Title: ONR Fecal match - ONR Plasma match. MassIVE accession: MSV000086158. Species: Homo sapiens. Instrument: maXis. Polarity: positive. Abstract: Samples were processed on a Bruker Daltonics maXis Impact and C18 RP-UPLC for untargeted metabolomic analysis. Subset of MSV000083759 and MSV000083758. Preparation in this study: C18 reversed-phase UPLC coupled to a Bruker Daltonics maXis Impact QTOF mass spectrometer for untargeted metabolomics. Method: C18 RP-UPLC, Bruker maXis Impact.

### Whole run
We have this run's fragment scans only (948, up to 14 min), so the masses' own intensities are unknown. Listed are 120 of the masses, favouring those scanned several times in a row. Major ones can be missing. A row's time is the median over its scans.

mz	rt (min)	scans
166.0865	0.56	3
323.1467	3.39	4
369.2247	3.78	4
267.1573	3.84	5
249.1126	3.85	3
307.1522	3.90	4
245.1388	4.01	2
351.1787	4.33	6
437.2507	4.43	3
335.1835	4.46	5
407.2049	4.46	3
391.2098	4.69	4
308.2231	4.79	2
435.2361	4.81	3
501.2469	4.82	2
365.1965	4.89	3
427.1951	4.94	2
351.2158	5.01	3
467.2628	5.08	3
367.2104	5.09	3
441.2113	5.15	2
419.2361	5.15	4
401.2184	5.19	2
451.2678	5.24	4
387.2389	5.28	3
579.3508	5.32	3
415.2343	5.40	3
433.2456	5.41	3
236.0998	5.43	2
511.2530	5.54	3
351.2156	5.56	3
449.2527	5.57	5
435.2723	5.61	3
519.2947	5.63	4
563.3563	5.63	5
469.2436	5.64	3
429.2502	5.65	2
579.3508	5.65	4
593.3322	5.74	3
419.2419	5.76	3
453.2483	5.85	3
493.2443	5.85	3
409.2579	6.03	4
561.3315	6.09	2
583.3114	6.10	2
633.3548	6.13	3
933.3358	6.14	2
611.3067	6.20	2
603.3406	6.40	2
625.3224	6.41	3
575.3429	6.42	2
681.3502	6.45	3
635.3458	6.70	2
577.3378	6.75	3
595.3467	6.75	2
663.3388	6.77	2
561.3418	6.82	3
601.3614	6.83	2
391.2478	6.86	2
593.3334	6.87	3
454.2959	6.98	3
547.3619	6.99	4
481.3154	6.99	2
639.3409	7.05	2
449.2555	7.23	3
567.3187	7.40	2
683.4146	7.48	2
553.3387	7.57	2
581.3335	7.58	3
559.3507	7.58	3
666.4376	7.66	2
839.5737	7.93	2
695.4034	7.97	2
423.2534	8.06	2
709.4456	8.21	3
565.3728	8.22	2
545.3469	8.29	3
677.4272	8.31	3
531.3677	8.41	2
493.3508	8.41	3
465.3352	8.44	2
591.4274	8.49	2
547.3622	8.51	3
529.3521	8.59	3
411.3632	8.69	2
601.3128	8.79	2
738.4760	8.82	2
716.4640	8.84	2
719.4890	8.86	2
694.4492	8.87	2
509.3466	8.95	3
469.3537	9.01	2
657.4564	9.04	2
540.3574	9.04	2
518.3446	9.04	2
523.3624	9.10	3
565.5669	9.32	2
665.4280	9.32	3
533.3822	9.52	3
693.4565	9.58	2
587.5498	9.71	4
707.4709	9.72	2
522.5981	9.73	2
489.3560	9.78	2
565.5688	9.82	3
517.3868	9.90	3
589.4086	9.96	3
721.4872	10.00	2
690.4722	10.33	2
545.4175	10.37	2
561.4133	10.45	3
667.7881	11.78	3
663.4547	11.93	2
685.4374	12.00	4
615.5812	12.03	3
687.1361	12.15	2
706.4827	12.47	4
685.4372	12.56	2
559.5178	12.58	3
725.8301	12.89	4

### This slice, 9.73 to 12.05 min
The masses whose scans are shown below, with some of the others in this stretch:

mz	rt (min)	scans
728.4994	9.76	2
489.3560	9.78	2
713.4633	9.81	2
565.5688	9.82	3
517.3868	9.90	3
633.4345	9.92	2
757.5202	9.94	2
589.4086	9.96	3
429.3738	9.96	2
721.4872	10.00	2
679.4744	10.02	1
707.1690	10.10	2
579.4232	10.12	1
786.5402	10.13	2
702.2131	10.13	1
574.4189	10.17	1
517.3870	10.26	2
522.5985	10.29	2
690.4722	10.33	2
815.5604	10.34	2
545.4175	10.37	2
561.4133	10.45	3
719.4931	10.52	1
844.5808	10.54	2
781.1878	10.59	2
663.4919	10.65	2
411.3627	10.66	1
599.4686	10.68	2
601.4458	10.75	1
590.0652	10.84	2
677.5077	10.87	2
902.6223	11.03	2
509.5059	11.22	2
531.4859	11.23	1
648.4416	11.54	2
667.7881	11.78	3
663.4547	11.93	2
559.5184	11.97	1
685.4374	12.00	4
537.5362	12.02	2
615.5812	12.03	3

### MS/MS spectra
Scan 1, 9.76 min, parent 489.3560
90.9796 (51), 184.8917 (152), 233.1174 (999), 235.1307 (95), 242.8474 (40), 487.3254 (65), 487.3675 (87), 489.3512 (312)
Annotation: C28H50NaO5+; most likely C28H50O5 as [M+Na]+. No structure assigned. A better scan would help confirm this. Confidence 0.92.
Assigned peaks:
  m/z 90.9796 C3NaO2+
  m/z 235.1307 C12H20NaO3+
  m/z 489.3512 C28H50NaO5+ (precursor)

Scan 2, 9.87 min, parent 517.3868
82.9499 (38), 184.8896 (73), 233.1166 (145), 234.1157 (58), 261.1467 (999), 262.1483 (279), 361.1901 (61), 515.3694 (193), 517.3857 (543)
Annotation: C30H54NaO5+; most likely C30H54O5 as [M+Na]+. No structure assigned. Confidence 0.95.
Assigned peaks:
  m/z 261.1467 C14H22NaO3+
  m/z 517.3857 C30H54NaO5+ (precursor)

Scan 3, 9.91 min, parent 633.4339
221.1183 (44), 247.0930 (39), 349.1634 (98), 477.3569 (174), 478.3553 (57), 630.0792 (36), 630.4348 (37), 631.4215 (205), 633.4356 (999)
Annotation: Candidate ion formulas, none certain: C35H62NaO8+, score 0.12.

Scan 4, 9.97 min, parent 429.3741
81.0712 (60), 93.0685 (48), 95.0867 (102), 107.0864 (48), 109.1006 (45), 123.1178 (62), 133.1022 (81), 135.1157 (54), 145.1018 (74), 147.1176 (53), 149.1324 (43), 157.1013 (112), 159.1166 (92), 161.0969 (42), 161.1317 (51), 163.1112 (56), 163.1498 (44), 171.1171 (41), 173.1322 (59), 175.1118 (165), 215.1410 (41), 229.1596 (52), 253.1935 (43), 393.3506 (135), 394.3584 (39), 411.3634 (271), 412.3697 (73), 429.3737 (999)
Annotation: [M+H]+ of C29H48O2; a weak lead is CCC(CCC(C)C1CCC2C3C(=O)C=C4CC(O)CCC4(C)C3CCC12C)C(C)C or something close to it. Confidence 0.50. Class: Steroids and steroid derivatives.
Structure candidates for C29H48O2 [M+H]+, most likely first:
  CCC(CCC(C)C1CCC2C3C(=O)C=C4CC(O)CCC4(C)C3CCC12C)C(C)C 0.24
  6alpha-hydroxystigmast-4-en-3-one, CCC(CCC(C)C1CCC2C3CC(O)C4=CC(=O)CCC4(C)C3CCC12C)C(C)C 0.10
  CCC(CCC(C)C1CCC2C3C(C=O)=C4CC(O)CCC4(C)C3CCC12C)C(C)C 0.05
  not listed 0.61
Assigned peaks:
  m/z 81.0712 C6H9+
  m/z 95.0867 C7H11+
  m/z 107.0864 C8H11+
  m/z 109.1006 C8H13+
  m/z 123.1178 C9H15+
  m/z 133.1022 C10H13+
  m/z 145.1018 C11H13+
  m/z 147.1176 C11H15+
  m/z 149.1324 C11H17+
  m/z 157.1013 C12H13+
  m/z 159.1166 C12H15+
  m/z 161.0969 C11H13O+
  m/z 163.1112 C11H15O+
  m/z 163.1498 C12H19+
  m/z 171.1171 C13H15+
  m/z 173.1322 C13H17+
  m/z 175.1118 C12H15O+
  m/z 229.1596 C16H21O+
  m/z 393.3506 C29H45+ (2 H2O lost)
  m/z 411.3634 C29H47O+ (H2O lost)
  m/z 429.3737 C29H49O2+ (precursor)

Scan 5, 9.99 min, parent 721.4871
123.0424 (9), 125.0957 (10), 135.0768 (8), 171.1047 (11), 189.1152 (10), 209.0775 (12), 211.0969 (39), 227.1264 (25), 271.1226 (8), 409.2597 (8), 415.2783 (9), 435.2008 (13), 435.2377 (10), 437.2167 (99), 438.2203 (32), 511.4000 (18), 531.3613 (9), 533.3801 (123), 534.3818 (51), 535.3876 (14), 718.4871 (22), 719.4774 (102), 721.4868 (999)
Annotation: Best ion formula, uncertain: C39H70NaO10+.
Assigned peaks:
  m/z 123.0424 C5H8NaO2+
  m/z 209.0775 C9H14NaO4+
  m/z 211.0969 C11H15O4+
  m/z 227.1264 C10H20NaO4+
  m/z 435.2008 C21H32NaO8+
  m/z 435.2377 C22H36NaO7+
  m/z 437.2167 C21H34NaO8+
  m/z 533.3801 C30H54NaO6+ (C9H16O4 lost)
  m/z 721.4868 C39H70NaO10+ (precursor)

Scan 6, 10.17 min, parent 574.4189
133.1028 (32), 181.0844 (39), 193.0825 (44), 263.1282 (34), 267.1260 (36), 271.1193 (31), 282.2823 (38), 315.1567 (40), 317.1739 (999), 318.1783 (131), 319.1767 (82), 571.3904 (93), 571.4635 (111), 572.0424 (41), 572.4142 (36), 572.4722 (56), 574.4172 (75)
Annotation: C33H58NaO6+; most likely C33H58O6 as [M+Na]+. No structure assigned. What was isolated is the M+1 isotope of that ion. Confidence 0.75.

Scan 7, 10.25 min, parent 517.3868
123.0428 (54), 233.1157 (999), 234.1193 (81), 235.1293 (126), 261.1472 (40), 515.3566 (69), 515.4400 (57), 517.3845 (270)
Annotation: C30H54NaO5+; most likely C30H54O5 as [M+Na]+. No structure assigned. Confidence 0.88.
Assigned peaks:
  m/z 123.0428 C5H8NaO2+
  m/z 233.1157 C12H18NaO3+
  m/z 261.1472 C14H22NaO3+
  m/z 517.3845 C30H54NaO5+ (precursor)

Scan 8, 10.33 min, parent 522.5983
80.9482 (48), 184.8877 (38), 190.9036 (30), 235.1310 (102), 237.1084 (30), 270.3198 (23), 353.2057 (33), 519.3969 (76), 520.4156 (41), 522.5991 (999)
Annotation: Best ion formula, uncertain: C36H76N+.

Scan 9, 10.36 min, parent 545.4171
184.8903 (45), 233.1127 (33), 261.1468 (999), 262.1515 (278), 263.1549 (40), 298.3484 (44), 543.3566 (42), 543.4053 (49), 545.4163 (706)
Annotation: C32H58NaO5+; most likely C32H58O5 as [M+Na]+. No structure assigned. Confidence 0.87.
Structure candidates for C32H58O5 [M+Na]+, most likely first:
  CCCCCCCCCCCCCCCCCC(=O)OC1CCC(C)C23OC(C)C(CC(O)C12C)C3O (in silico) 0.04
  CCCCCCCCCCCCCCCCCC(=O)OC1CCC(O)C2CC(=O)OC(C)CCCCC12 (in silico) 0.03
  CCCCCCCCCCCCCCCCCOC1OC2OC3(C)CCC4C(C)CCC(C1C)C24OO3 (in silico) 0.03
  not listed 0.90
Assigned peaks:
  m/z 261.1468 C14H22NaO3+
  m/z 545.4163 C32H58NaO5+ (precursor)

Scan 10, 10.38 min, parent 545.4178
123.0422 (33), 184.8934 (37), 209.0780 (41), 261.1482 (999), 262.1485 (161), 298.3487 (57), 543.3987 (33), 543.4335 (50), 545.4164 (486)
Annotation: C32H58NaO5+; most likely C32H58O5 as [M+Na]+. No structure assigned. Confidence 0.86.
Structure candidates for C32H58O5 [M+Na]+, most likely first:
  CCCCCCCCCCCCCCCCCC(=O)OC1CCC(C)C23OC(C)C(CC(O)C12C)C3O (in silico) 0.04
  CCCCCCCCCCCCCCCCCC(=O)OC1CCC(O)C2CC(=O)OC(C)CCCCC12 (in silico) 0.03
  CCCCCCCCCCCCCCCCCOC1OC2OC3(C)CCC4C(C)CCC(C1C)C24OO3 (in silico) 0.03
  not listed 0.90
Assigned peaks:
  m/z 209.0780 C9H14NaO4+
  m/z 545.4164 C32H58NaO5+ (precursor)

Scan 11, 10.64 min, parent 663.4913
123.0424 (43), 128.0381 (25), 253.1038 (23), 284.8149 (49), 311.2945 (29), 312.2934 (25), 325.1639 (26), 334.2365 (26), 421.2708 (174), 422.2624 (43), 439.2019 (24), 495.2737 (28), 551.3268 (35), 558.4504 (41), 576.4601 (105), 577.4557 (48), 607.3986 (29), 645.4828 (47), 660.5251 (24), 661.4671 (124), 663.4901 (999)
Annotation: C36H68N2NaO7+; most likely C36H68N2O7 as [M+Na]+. No structure assigned. Confidence 0.79. Class: Carboxylic acids and derivatives.
Structure candidates for C36H68N2O7 [M+Na]+, most likely first:
  CC(C)CCCCCCCCCCCC(=O)OC(CCCCCCCCCCC(C)C)CC(=O)NCC(=O)NC(CO)C(=O)O 0.18
  Topostin D (D640), CCCCCCCCCCCCCC(CC(=O)NCC(=O)NC(CO)C(=O)O)OC(=O)CCCCCCCCCCCC(C)C 0.12
  NAGlySer 15:0/16:0, CCCCCCCCCCCCCCC(=O)OC(CCCCCCCC)CCCCCCC(=O)NCC(=O)NC(CO)C(=O)O 0.05
  not listed 0.65
Assigned peaks:
  m/z 123.0424 C5H8NaO2+
  m/z 311.2945 C20H39O2+
  m/z 312.2934 C19H38NO2+
  m/z 421.2708 C21H38N2NaO5+
  m/z 645.4828 C36H66N2NaO6+ (H2O lost)
  m/z 663.4901 C36H68N2NaO7+ (precursor)

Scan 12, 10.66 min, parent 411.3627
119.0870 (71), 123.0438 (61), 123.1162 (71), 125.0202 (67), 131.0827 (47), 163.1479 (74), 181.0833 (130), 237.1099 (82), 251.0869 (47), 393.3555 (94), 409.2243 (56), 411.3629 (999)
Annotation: Best ion formula, uncertain: C29H47O+.

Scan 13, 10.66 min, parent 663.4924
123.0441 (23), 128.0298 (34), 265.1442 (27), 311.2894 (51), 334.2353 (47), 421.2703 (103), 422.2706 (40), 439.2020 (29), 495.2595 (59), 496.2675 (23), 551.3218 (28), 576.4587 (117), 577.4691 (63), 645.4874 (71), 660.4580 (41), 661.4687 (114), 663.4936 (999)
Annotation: Best ion formula, uncertain: C36H68N2NaO7+. Confidence 0.55.
Structure candidates for C36H68N2O7 [M+Na]+, most likely first:
  CC(C)CCCCCCCCCCCC(=O)OC(CCCCCCCCCCC(C)C)CC(=O)NCC(=O)NC(CO)C(=O)O 0.44
  not listed 0.56
Assigned peaks:
  m/z 123.0441 C7H7O2+
  m/z 334.2353 C18H33NNaO3+
  m/z 421.2703 C21H38N2NaO5+
  m/z 576.4587 C33H63NNaO5+ (C3H5NO2 lost)
  m/z 645.4874 C36H66N2NaO6+ (H2O lost)
  m/z 663.4936 C36H68N2NaO7+ (precursor)

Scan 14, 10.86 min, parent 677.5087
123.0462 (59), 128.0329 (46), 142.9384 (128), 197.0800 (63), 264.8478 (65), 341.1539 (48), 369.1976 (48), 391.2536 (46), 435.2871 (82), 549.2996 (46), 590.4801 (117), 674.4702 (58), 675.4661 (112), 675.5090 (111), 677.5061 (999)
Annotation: Composition C37H70N2NaO7+; not identified further. A better scan would help confirm this.

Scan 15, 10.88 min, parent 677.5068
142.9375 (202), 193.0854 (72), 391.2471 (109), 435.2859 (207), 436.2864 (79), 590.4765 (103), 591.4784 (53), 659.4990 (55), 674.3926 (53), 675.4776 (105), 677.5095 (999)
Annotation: [M+Na]+ of C37H70N2O7; a weak lead is CC(C)CCCCCCCCCCCC(=O)OC(CCCCCCCCCCCC(C)C)CC(=O)NCC(=O)NC(CO)C(=O)O or something close to it. Confidence 0.52. Class: Carboxylic acids and derivatives.
Structure candidates for C37H70N2O7 [M+Na]+, most likely first:
  CC(C)CCCCCCCCCCCC(=O)OC(CCCCCCCCCCCC(C)C)CC(=O)NCC(=O)NC(CO)C(=O)O 0.41
  NAGlySer 15:0/17:0, CCCCCCCCCCCCCCC(=O)OC(CCCCCCCC)CCCCCCCC(=O)NCC(=O)NC(CO)C(=O)O 0.11
  CCCC(C)CCCCCCCCCC(CC(=O)NCC(=O)NC(CO)C(=O)O)OC(=O)CCCCCCCCCCCC(C)C 0.06
  not listed 0.42
Assigned peaks:
  m/z 435.2859 C22H40N2NaO5+
  m/z 591.4784 C35H63N2O5+
  m/z 659.4990 C37H68N2NaO6+ (H2O lost)
  m/z 677.5095 C37H70N2NaO7+ (precursor)

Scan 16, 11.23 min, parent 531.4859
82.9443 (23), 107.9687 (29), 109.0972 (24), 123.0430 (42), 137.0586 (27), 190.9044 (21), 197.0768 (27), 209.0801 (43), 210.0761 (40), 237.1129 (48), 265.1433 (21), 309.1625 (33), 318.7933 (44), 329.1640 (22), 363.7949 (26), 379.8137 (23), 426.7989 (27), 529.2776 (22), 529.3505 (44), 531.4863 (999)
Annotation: Composition C32H64N2NaO2+; not identified further. Another ion of the same compound would help confirm this.

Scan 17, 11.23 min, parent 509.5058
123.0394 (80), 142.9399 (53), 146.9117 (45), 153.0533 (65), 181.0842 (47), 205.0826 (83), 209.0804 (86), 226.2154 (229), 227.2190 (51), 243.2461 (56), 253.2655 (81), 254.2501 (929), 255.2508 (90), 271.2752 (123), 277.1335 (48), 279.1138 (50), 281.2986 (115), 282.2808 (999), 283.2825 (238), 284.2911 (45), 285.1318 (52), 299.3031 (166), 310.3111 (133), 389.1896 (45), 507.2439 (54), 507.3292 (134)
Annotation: Candidate ion formulas, none certain: C32H65N2O2+, score 0.22.

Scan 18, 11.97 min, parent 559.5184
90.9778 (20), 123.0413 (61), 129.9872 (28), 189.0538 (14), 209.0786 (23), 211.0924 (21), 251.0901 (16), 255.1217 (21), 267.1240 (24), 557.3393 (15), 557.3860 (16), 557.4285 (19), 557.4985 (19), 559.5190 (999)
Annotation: Composition C34H68N2NaO2+; not identified further. Another ion of the same compound would help confirm this.

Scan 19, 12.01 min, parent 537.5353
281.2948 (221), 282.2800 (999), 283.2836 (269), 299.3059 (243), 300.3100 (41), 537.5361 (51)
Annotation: [M+H]+ of C34H68N2O2; a weak lead is N-[2-(hexadecanoylamino)ethyl]hexadecanamide, CCCCCCCCCCCCCCCC(=O)NCCNC(=O)CCCCCCCCCCCCCCC or something close to it. Confidence 0.68. Class: Fatty Acyls.
Assigned peaks:
  m/z 281.2948 C18H37N2+
  m/z 282.2800 C18H36NO+
  m/z 299.3059 C18H39N2O+
  m/z 537.5361 C34H69N2O2+ (precursor)

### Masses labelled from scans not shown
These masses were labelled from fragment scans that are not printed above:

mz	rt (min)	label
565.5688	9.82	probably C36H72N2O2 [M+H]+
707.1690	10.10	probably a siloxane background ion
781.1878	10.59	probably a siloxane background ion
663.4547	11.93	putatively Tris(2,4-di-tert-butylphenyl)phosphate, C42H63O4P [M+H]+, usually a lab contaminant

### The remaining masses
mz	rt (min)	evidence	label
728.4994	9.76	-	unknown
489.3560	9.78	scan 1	probably C28H50O5 [M+Na]+
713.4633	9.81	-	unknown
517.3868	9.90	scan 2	probably C30H54O5 [M+Na]+
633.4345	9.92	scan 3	unknown
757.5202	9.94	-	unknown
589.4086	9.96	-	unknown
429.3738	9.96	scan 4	tentatively CCC(CCC(C)C1CCC2C3C(=O)C=C4CC(O)CCC4(C)C3CCC12C)C(C)C or an isomer, C29H48O2 [M+H]+
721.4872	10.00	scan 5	tentatively C39H70NaO10+
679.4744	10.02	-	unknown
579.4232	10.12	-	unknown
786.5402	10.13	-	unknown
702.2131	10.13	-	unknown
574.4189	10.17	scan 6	perhaps an isotope peak of C33H58NaO6+
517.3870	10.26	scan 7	probably C30H54O5 [M+Na]+
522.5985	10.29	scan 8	tentatively C36H76N+
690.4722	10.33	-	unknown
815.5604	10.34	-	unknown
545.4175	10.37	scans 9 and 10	probably C32H58O5 [M+Na]+
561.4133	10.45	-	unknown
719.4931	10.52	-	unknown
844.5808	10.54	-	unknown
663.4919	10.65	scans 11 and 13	probably C36H68N2O7 [M+Na]+
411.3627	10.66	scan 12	tentatively C29H47O+
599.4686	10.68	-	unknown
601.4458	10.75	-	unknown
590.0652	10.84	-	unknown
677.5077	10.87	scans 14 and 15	tentatively CC(C)CCCCCCCCCCCC(=O)OC(CCCCCCCCCCCC(C)C)CC(=O)NCC(=O)NC(CO)C(=O)O or an isomer, C37H70N2O7 [M+Na]+
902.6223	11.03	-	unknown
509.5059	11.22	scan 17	unknown
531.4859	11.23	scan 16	probably C32H64N2NaO2+
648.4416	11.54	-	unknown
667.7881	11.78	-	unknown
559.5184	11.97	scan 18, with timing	probably [M+Na]+ of the molecule that gives 537.5362 (tentatively N-[2-(hexadecanoylamino)ethyl]hexadecanamide or an isomer), usually a lab contaminant
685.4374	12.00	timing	probably [M+Na]+ of the molecule that gives 663.4547 (putatively Tris(2,4-di-tert-butylphenyl)phosphate), usually a lab contaminant
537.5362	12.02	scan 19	tentatively N-[2-(hexadecanoylamino)ethyl]hexadecanamide or an isomer, C34H68N2O2 [M+H]+, usually a lab contaminant
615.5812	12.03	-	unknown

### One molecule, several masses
- At 11.93 min, 2 masses probably come from one molecule, putatively Tris(2,4-di-tert-butylphenyl)phosphate (C42H63O4P), usually a lab contaminant: 663.4547 [M+H]+ and 685.4374 [M+Na]+.
- At 12.02 min, 2 masses probably come from one molecule, tentatively N-[2-(hexadecanoylamino)ethyl]hexadecanamide or an isomer (C34H68N2O2), usually a lab contaminant: 537.5362 [M+H]+ and 559.5184 [M+Na]+.